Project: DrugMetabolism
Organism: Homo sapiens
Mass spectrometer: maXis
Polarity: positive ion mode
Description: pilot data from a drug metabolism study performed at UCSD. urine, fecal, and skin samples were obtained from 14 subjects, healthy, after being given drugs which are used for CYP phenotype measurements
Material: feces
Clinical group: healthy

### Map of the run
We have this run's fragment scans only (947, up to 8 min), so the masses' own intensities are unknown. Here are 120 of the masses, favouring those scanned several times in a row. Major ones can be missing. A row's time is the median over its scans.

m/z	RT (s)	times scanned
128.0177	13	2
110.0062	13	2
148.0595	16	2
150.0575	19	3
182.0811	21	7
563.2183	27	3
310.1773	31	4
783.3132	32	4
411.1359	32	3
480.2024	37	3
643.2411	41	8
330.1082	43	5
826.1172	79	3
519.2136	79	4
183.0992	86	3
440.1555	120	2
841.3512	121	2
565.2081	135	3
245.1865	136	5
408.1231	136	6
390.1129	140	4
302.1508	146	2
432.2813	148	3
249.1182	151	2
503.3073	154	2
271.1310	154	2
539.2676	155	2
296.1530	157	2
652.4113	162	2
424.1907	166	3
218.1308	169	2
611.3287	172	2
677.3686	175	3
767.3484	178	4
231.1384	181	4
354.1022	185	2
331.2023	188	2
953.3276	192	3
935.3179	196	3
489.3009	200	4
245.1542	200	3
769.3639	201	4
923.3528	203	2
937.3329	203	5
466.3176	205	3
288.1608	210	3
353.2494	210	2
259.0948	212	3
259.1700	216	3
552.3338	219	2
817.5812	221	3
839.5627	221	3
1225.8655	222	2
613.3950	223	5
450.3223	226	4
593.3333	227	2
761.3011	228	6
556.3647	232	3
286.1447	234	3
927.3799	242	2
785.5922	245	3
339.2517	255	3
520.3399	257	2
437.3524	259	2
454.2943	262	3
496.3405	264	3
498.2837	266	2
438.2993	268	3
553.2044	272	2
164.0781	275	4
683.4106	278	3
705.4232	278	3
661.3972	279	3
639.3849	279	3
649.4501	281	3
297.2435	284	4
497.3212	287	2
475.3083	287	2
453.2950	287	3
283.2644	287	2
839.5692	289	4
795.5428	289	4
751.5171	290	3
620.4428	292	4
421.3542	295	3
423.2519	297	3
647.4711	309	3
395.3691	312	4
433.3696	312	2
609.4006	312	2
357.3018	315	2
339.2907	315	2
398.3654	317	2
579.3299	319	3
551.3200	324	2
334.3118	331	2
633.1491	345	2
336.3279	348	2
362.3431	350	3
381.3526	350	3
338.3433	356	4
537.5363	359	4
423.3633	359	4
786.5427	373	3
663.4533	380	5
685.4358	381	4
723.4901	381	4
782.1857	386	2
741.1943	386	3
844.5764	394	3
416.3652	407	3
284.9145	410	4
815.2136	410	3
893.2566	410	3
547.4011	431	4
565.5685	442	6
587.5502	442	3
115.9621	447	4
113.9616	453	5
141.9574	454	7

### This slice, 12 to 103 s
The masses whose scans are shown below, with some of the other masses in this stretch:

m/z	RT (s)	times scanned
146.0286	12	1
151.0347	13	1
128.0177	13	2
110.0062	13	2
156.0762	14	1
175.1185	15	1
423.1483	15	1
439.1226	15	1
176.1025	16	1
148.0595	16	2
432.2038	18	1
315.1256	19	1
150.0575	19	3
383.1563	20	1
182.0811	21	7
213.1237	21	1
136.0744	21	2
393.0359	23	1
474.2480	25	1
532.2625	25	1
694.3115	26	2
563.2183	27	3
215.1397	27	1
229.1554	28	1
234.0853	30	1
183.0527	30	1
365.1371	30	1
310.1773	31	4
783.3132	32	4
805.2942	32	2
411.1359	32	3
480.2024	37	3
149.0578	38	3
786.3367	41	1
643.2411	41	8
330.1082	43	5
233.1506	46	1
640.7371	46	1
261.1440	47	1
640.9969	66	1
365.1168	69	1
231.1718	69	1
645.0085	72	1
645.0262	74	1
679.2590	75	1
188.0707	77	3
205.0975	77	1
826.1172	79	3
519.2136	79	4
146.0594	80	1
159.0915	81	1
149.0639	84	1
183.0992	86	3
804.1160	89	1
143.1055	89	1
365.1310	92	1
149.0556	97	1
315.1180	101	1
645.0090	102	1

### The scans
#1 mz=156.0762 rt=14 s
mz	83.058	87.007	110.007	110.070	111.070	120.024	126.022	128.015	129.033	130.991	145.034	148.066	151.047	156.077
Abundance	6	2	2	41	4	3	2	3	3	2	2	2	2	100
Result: Likely formula C6H9N3O2 ([M+H]+, ion C6H10N3O2+). Estimated probability 0.90.
Peak assignments:
m/z 156.077 C6H10N3O2+ (precursor)
m/z 110.070 C5H8N3+ (CH2O2 lost)
Possible structures for C6H9N3O2 [M+H]+ (probability):
histidine, NC(Cc1c[nH]cn1)C(=O)O, p=0.11
2-amino-1,3-diazabicyclo[3.2.0]hept-2-ene-7-carboxylic acid, NC1=NCC2CC(C(=O)O)N12, p=0.04
not listed, p=0.85

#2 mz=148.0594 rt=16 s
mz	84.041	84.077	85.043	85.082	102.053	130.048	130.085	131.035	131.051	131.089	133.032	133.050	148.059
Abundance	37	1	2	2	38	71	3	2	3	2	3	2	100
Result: Level 2: glutamic acid | C5H9NO4 | [M+H]+ | O=C(O)C(N)CCC(=O)O. Class: Organic acids and derivatives > Carboxylic acids and derivatives.
Peak assignments:
m/z 148.059 C5H10NO4+ (precursor)
m/z 130.048 C5H8NO3+ (H2O lost)

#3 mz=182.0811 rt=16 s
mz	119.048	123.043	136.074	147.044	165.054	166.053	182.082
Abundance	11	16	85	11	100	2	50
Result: [M+H]+, C9H11NO3, NC(Cc1ccc(O)cc1)C(=O)O, Tyrosine [level 2]. Compound class: Carboxylic acids and derivatives.
Peak assignments:
m/z 182.082 C9H12NO3+ (precursor)
m/z 165.054 C9H9O3+ (NH3 lost)
m/z 147.044 C9H7O2+ (H2O + NH3 lost)
m/z 136.074 C8H10NO+ (CH2O2 lost)
m/z 123.043 C7H7O2+ (C2H5NO lost)
m/z 119.048 C8H7O+ (CH5NO2 lost)

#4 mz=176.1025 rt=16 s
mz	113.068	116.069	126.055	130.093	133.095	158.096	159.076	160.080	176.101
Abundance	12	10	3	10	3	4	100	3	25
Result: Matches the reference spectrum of Citrulline. Formula C6H13N3O3, ion [M+H]+, structure NC(=O)NCCCC(N)C(=O)O. Compound class: Carboxylic acids and derivatives.
Peak assignments:
m/z 176.101 C6H14N3O3+ (precursor)
m/z 159.076 C6H11N2O3+ (NH3 lost)
m/z 116.069 C5H10NO2+ (*CCCC(N)C(=O)O)

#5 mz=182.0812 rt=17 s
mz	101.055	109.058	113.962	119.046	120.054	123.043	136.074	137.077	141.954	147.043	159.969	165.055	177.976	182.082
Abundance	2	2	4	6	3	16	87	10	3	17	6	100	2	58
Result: Tyrosine, C9H11NO3, [M+H]+, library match (level 2). SMILES NC(Cc1ccc(O)cc1)C(=O)O. Compound class: Organic acids and derivatives > Carboxylic acids and derivatives.
Peak assignments:
m/z 182.082 C9H12NO3+ (precursor)
m/z 165.055 C9H9O3+ (NH3 lost)
m/z 147.043 C9H7O2+ (H2O + NH3 lost)
m/z 136.074 C8H10NO+ (CH2O2 lost)
m/z 123.043 C7H7O2+ (C2H5NO lost)

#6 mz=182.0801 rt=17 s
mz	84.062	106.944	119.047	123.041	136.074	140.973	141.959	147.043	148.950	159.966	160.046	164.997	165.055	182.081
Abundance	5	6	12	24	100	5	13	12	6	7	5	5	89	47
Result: C9H11NO3, seen as [M+H]+. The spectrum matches Tyrosine, C(=O)(O)C(N)Cc1ccc(O)cc1 (MSI level 2). A positional isomer or stereoisomer could give the same spectrum. Compound class: Organic acids and derivatives / Carboxylic acids and derivatives.
Peak assignments:
m/z 182.081 C9H12NO3+ (precursor)
m/z 165.055 C9H9O3+ (NH3 lost)
m/z 147.043 C9H7O2+ (H2O + NH3 lost)
m/z 136.074 C8H10NO+ (CH2O2 lost)

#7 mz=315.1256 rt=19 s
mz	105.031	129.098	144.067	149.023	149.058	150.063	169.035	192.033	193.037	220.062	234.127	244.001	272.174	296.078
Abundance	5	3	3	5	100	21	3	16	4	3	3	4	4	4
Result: Likely Diethylene glycol dibenzoate, O=C(OCCOCCOC(=O)c1ccccc1)c1ccccc1 (C18H18O5, [M+H]+). A better scan would help confirm this. Estimated probability 0.82.
Peak assignments:
m/z 149.058 C9H9O2+ (*CCOC(=O)c1ccccc1)
m/z 149.023 C8H5O3+
Possible structures for C18H18O5 [M+H]+ (probability):
Diethylene glycol dibenzoate, O=C(OCCOCCOC(=O)c1ccccc1)c1ccccc1, p=0.82
not listed, p=0.18

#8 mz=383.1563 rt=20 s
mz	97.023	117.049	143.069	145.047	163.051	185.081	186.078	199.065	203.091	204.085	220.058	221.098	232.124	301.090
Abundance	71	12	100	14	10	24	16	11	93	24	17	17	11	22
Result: Likely formula C15H26O11 ([M+H]+, ion C15H27O11+). Estimated probability 0.76.
Peak assignments:
m/z 301.090 C13H17O8+
m/z 203.091 C9H15O5+
m/z 185.081 C9H13O4+
m/z 143.069 C7H11O3+

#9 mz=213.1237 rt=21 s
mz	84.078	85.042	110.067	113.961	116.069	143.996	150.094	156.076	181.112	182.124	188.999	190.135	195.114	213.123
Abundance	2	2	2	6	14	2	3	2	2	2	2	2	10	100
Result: Ion formula probably C10H17N2O3+. The call may need more than this one scan.

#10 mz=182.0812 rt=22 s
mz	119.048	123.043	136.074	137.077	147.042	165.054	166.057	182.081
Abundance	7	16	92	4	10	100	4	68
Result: C9H11NO3, seen as [M+H]+. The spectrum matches Tyrosine, NC(Cc1ccc(O)cc1)C(=O)O (MSI level 2). Class: Organic acids and derivatives > Carboxylic acids and derivatives.
Peak assignments:
m/z 182.081 C9H12NO3+ (precursor)
m/z 165.054 C9H9O3+ (NH3 lost)
m/z 147.042 C9H7O2+ (H2O + NH3 lost)
m/z 136.074 C8H10NO+ (CH2O2 lost)
m/z 123.043 C7H7O2+ (C2H5NO lost)
m/z 119.048 C8H7O+ (CH5NO2 lost)

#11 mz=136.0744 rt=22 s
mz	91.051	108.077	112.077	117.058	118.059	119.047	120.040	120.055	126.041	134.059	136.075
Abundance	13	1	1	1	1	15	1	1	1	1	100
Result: The ion is C8H10NO+. Possibly formed in the source. Estimated probability 1.00.
Peak assignments:
m/z 136.075 C8H10NO+ (precursor)
m/z 119.047 C8H7O+ (NH3 lost)

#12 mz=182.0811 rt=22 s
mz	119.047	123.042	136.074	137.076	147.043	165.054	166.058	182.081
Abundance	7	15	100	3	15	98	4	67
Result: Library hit: Tyrosine; C9H11NO3; [M+H]+; NC(Cc1ccc(O)cc1)C(=O)O. (Organic acids and derivatives > Carboxylic acids and derivatives).
Peak assignments:
m/z 182.081 C9H12NO3+ (precursor)
m/z 165.054 C9H9O3+ (NH3 lost)
m/z 147.043 C9H7O2+ (H2O + NH3 lost)
m/z 136.074 C8H10NO+ (CH2O2 lost)

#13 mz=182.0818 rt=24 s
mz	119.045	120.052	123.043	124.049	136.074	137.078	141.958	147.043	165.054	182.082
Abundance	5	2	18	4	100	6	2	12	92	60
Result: C9H11NO3, seen as [M+H]+. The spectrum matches Tyrosine, NC(Cc1ccc(O)cc1)C(=O)O (MSI level 2). Compound class: Carboxylic acids and derivatives.
Peak assignments:
m/z 182.082 C9H12NO3+ (precursor)
m/z 165.054 C9H9O3+ (NH3 lost)
m/z 147.043 C9H7O2+ (H2O + NH3 lost)
m/z 136.074 C8H10NO+ (CH2O2 lost)
m/z 123.043 C7H7O2+ (C2H5NO lost)

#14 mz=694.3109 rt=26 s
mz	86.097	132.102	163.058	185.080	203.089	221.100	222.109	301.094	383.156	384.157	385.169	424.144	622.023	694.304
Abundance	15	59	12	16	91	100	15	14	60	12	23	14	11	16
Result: By mass alone: 86.097 C5H12N+.

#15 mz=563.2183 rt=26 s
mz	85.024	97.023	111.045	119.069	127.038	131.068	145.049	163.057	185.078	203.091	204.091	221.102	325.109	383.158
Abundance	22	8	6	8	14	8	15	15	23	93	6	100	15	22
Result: Likely formula C21H38O17 ([M+H]+, ion C21H39O17+). Estimated probability 0.94.
Peak assignments:
m/z 325.109 C12H21O10+
m/z 221.102 C9H17O6+
m/z 203.091 C9H15O5+
m/z 185.078 C9H13O4+
m/z 145.049 C6H9O4+
m/z 127.038 C6H7O3+
m/z 119.069 C5H11O3+

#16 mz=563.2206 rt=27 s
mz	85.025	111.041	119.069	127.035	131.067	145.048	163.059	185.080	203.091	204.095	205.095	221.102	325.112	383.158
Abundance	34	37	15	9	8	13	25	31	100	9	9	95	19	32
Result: Likely formula C21H38O17 ([M+H]+, ion C21H39O17+). Estimated probability 0.94.
Peak assignments:
m/z 325.112 C12H21O10+
m/z 221.102 C9H17O6+
m/z 203.091 C9H15O5+
m/z 185.080 C9H13O4+
m/z 163.059 C6H11O5+
m/z 145.048 C6H9O4+
m/z 119.069 C5H11O3+

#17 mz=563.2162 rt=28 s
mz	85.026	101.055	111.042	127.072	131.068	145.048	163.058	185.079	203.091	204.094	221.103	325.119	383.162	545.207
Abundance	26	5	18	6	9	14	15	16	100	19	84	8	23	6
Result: Likely formula C21H38O17 ([M+H]+, ion C21H39O17+). Estimated probability 0.93.
Peak assignments:
m/z 545.207 C21H37O16+ (H2O lost)
m/z 221.103 C9H17O6+
m/z 203.091 C9H15O5+
m/z 185.079 C9H13O4+
m/z 145.048 C6H9O4+

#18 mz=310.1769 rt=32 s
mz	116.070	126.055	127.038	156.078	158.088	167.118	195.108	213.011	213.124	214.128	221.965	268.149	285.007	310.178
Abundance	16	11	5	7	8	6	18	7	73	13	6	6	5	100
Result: Ion formula probably C15H24N3O4+. Estimated probability 0.59.
Peak assignments:
m/z 310.178 C15H24N3O4+ (precursor)
m/z 167.118 C9H15N2O+
m/z 127.038 C6H7O3+
m/z 126.055 C6H8NO2+
m/z 116.070 C5H10NO2+
Possible structures for C15H23N3O4 [M+H]+ (probability):
Pro-Pro-Pro, O=C(O)C1CCCN1C(=O)C1CCCN1C(=O)C1CCCN1, p=0.40
not listed, p=0.60

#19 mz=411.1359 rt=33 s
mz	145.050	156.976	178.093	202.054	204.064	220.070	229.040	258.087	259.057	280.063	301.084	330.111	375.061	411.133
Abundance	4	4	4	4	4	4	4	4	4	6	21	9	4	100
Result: Tentative formulas, best first: C22H23N2O4S+, score 0.09.

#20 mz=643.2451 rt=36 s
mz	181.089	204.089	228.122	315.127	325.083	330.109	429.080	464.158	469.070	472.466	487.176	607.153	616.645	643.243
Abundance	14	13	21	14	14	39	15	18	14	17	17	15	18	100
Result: No confident match or formula.

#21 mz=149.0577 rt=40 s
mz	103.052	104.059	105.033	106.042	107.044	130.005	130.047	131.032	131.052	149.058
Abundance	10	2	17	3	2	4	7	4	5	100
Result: Ion formula probably C7H10NaO2+. A better scan would help confirm this.

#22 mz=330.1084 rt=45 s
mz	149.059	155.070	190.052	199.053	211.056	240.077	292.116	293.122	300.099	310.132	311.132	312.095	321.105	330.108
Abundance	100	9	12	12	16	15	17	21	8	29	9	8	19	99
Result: Tentative formulas, best first: C14H21NO6P+, score 0.43.

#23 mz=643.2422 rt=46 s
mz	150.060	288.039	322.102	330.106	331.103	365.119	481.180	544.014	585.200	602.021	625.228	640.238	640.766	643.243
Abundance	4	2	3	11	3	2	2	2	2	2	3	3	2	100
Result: Precursor loses H2O to 625.228.

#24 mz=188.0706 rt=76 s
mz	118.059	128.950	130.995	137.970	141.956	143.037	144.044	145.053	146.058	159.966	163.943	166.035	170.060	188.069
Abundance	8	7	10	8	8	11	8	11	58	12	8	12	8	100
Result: The ion is C11H10NO2+.

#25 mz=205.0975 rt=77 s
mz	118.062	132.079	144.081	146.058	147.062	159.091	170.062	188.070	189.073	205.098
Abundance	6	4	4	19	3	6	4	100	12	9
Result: Neutral formula C11H12N2O2 ([M+H]+); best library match Tryptophan, SMILES c1cccc2c(CC(N)C(=O)O)c[nH]c12. Alternative with the same formula: O=C(O)CNCc1c[nH]c2ccccc12. Class: Organoheterocyclic compounds / Indoles and derivatives.
Peak assignments:
m/z 205.098 C11H13N2O2+ (precursor)
m/z 188.070 C11H10NO2+ (NH3 lost)
m/z 159.091 C10H11N2+ (CH2O2 lost)
m/z 144.081 C10H10N+ (CH3NO2 lost)

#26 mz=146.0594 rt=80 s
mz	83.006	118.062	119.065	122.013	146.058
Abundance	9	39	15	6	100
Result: The ion is C9H8NO+. A better scan would help confirm this.

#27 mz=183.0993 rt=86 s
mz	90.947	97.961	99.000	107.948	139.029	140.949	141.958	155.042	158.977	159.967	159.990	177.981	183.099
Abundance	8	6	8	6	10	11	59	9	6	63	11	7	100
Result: Likely inorganic or metal-containing ion. A better scan would help confirm this. Estimated probability 0.77.

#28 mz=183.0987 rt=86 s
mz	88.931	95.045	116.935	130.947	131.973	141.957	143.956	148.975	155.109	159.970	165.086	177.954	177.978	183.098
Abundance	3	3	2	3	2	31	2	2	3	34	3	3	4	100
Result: Likely inorganic or metal-containing ion. Estimated probability 0.80.

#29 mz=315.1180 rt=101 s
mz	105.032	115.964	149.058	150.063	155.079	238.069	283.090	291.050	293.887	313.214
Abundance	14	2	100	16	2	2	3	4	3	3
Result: Tentative formulas, best first: C13H19N2O7+, score 0.14.

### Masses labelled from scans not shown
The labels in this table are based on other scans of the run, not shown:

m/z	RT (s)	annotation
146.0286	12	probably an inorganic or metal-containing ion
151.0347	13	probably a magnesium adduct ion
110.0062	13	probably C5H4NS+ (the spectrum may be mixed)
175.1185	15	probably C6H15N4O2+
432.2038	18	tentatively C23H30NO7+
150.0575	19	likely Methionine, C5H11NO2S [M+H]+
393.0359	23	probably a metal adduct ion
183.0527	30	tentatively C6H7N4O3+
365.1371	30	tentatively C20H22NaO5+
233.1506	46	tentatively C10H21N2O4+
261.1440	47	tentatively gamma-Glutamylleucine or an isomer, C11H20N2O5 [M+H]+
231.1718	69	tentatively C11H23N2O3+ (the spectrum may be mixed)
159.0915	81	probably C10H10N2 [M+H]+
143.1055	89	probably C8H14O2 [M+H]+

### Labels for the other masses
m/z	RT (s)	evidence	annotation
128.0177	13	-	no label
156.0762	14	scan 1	probably C6H9N3O2 [M+H]+
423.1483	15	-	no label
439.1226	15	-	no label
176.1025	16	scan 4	putatively Citrulline, C6H13N3O3 [M+H]+
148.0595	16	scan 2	putatively glutamic acid, C5H9NO4 [M+H]+
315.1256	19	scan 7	likely Diethylene glycol dibenzoate, C18H18O5 [M+H]+, usually a lab contaminant
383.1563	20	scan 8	probably C15H26O11 [M+H]+
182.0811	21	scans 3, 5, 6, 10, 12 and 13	putatively Tyrosine, C9H11NO3 [M+H]+
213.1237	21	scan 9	tentatively C10H17N2O3+
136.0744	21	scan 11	C8H10NO+
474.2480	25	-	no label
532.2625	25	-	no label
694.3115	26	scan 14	no label
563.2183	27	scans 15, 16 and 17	probably C21H38O17 [M+H]+
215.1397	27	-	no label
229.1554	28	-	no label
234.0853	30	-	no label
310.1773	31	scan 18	tentatively C15H24N3O4+
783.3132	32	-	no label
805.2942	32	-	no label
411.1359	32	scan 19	no label
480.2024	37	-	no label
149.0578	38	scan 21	tentatively C7H10NaO2+
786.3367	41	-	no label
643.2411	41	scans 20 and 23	no label
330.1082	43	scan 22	no label
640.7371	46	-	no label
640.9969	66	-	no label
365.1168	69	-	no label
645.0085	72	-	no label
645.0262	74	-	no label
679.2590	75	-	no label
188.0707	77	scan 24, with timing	probably [M+H-NH3]+ of the molecule that gives 205.0975 (putatively Tryptophan or an isomer)
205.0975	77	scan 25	putatively Tryptophan or an isomer, C11H12N2O2 [M+H]+
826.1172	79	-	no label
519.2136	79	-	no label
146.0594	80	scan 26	probably C9H8NO+
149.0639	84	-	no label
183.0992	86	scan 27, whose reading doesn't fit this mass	no label
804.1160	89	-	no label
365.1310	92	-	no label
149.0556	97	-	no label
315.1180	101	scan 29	no label
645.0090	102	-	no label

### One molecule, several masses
- At 77 s, 2 masses probably come from one molecule, putatively Tryptophan or an isomer (C11H12N2O2): 205.0975 [M+H]+ and 188.0707 [M+H-NH3]+.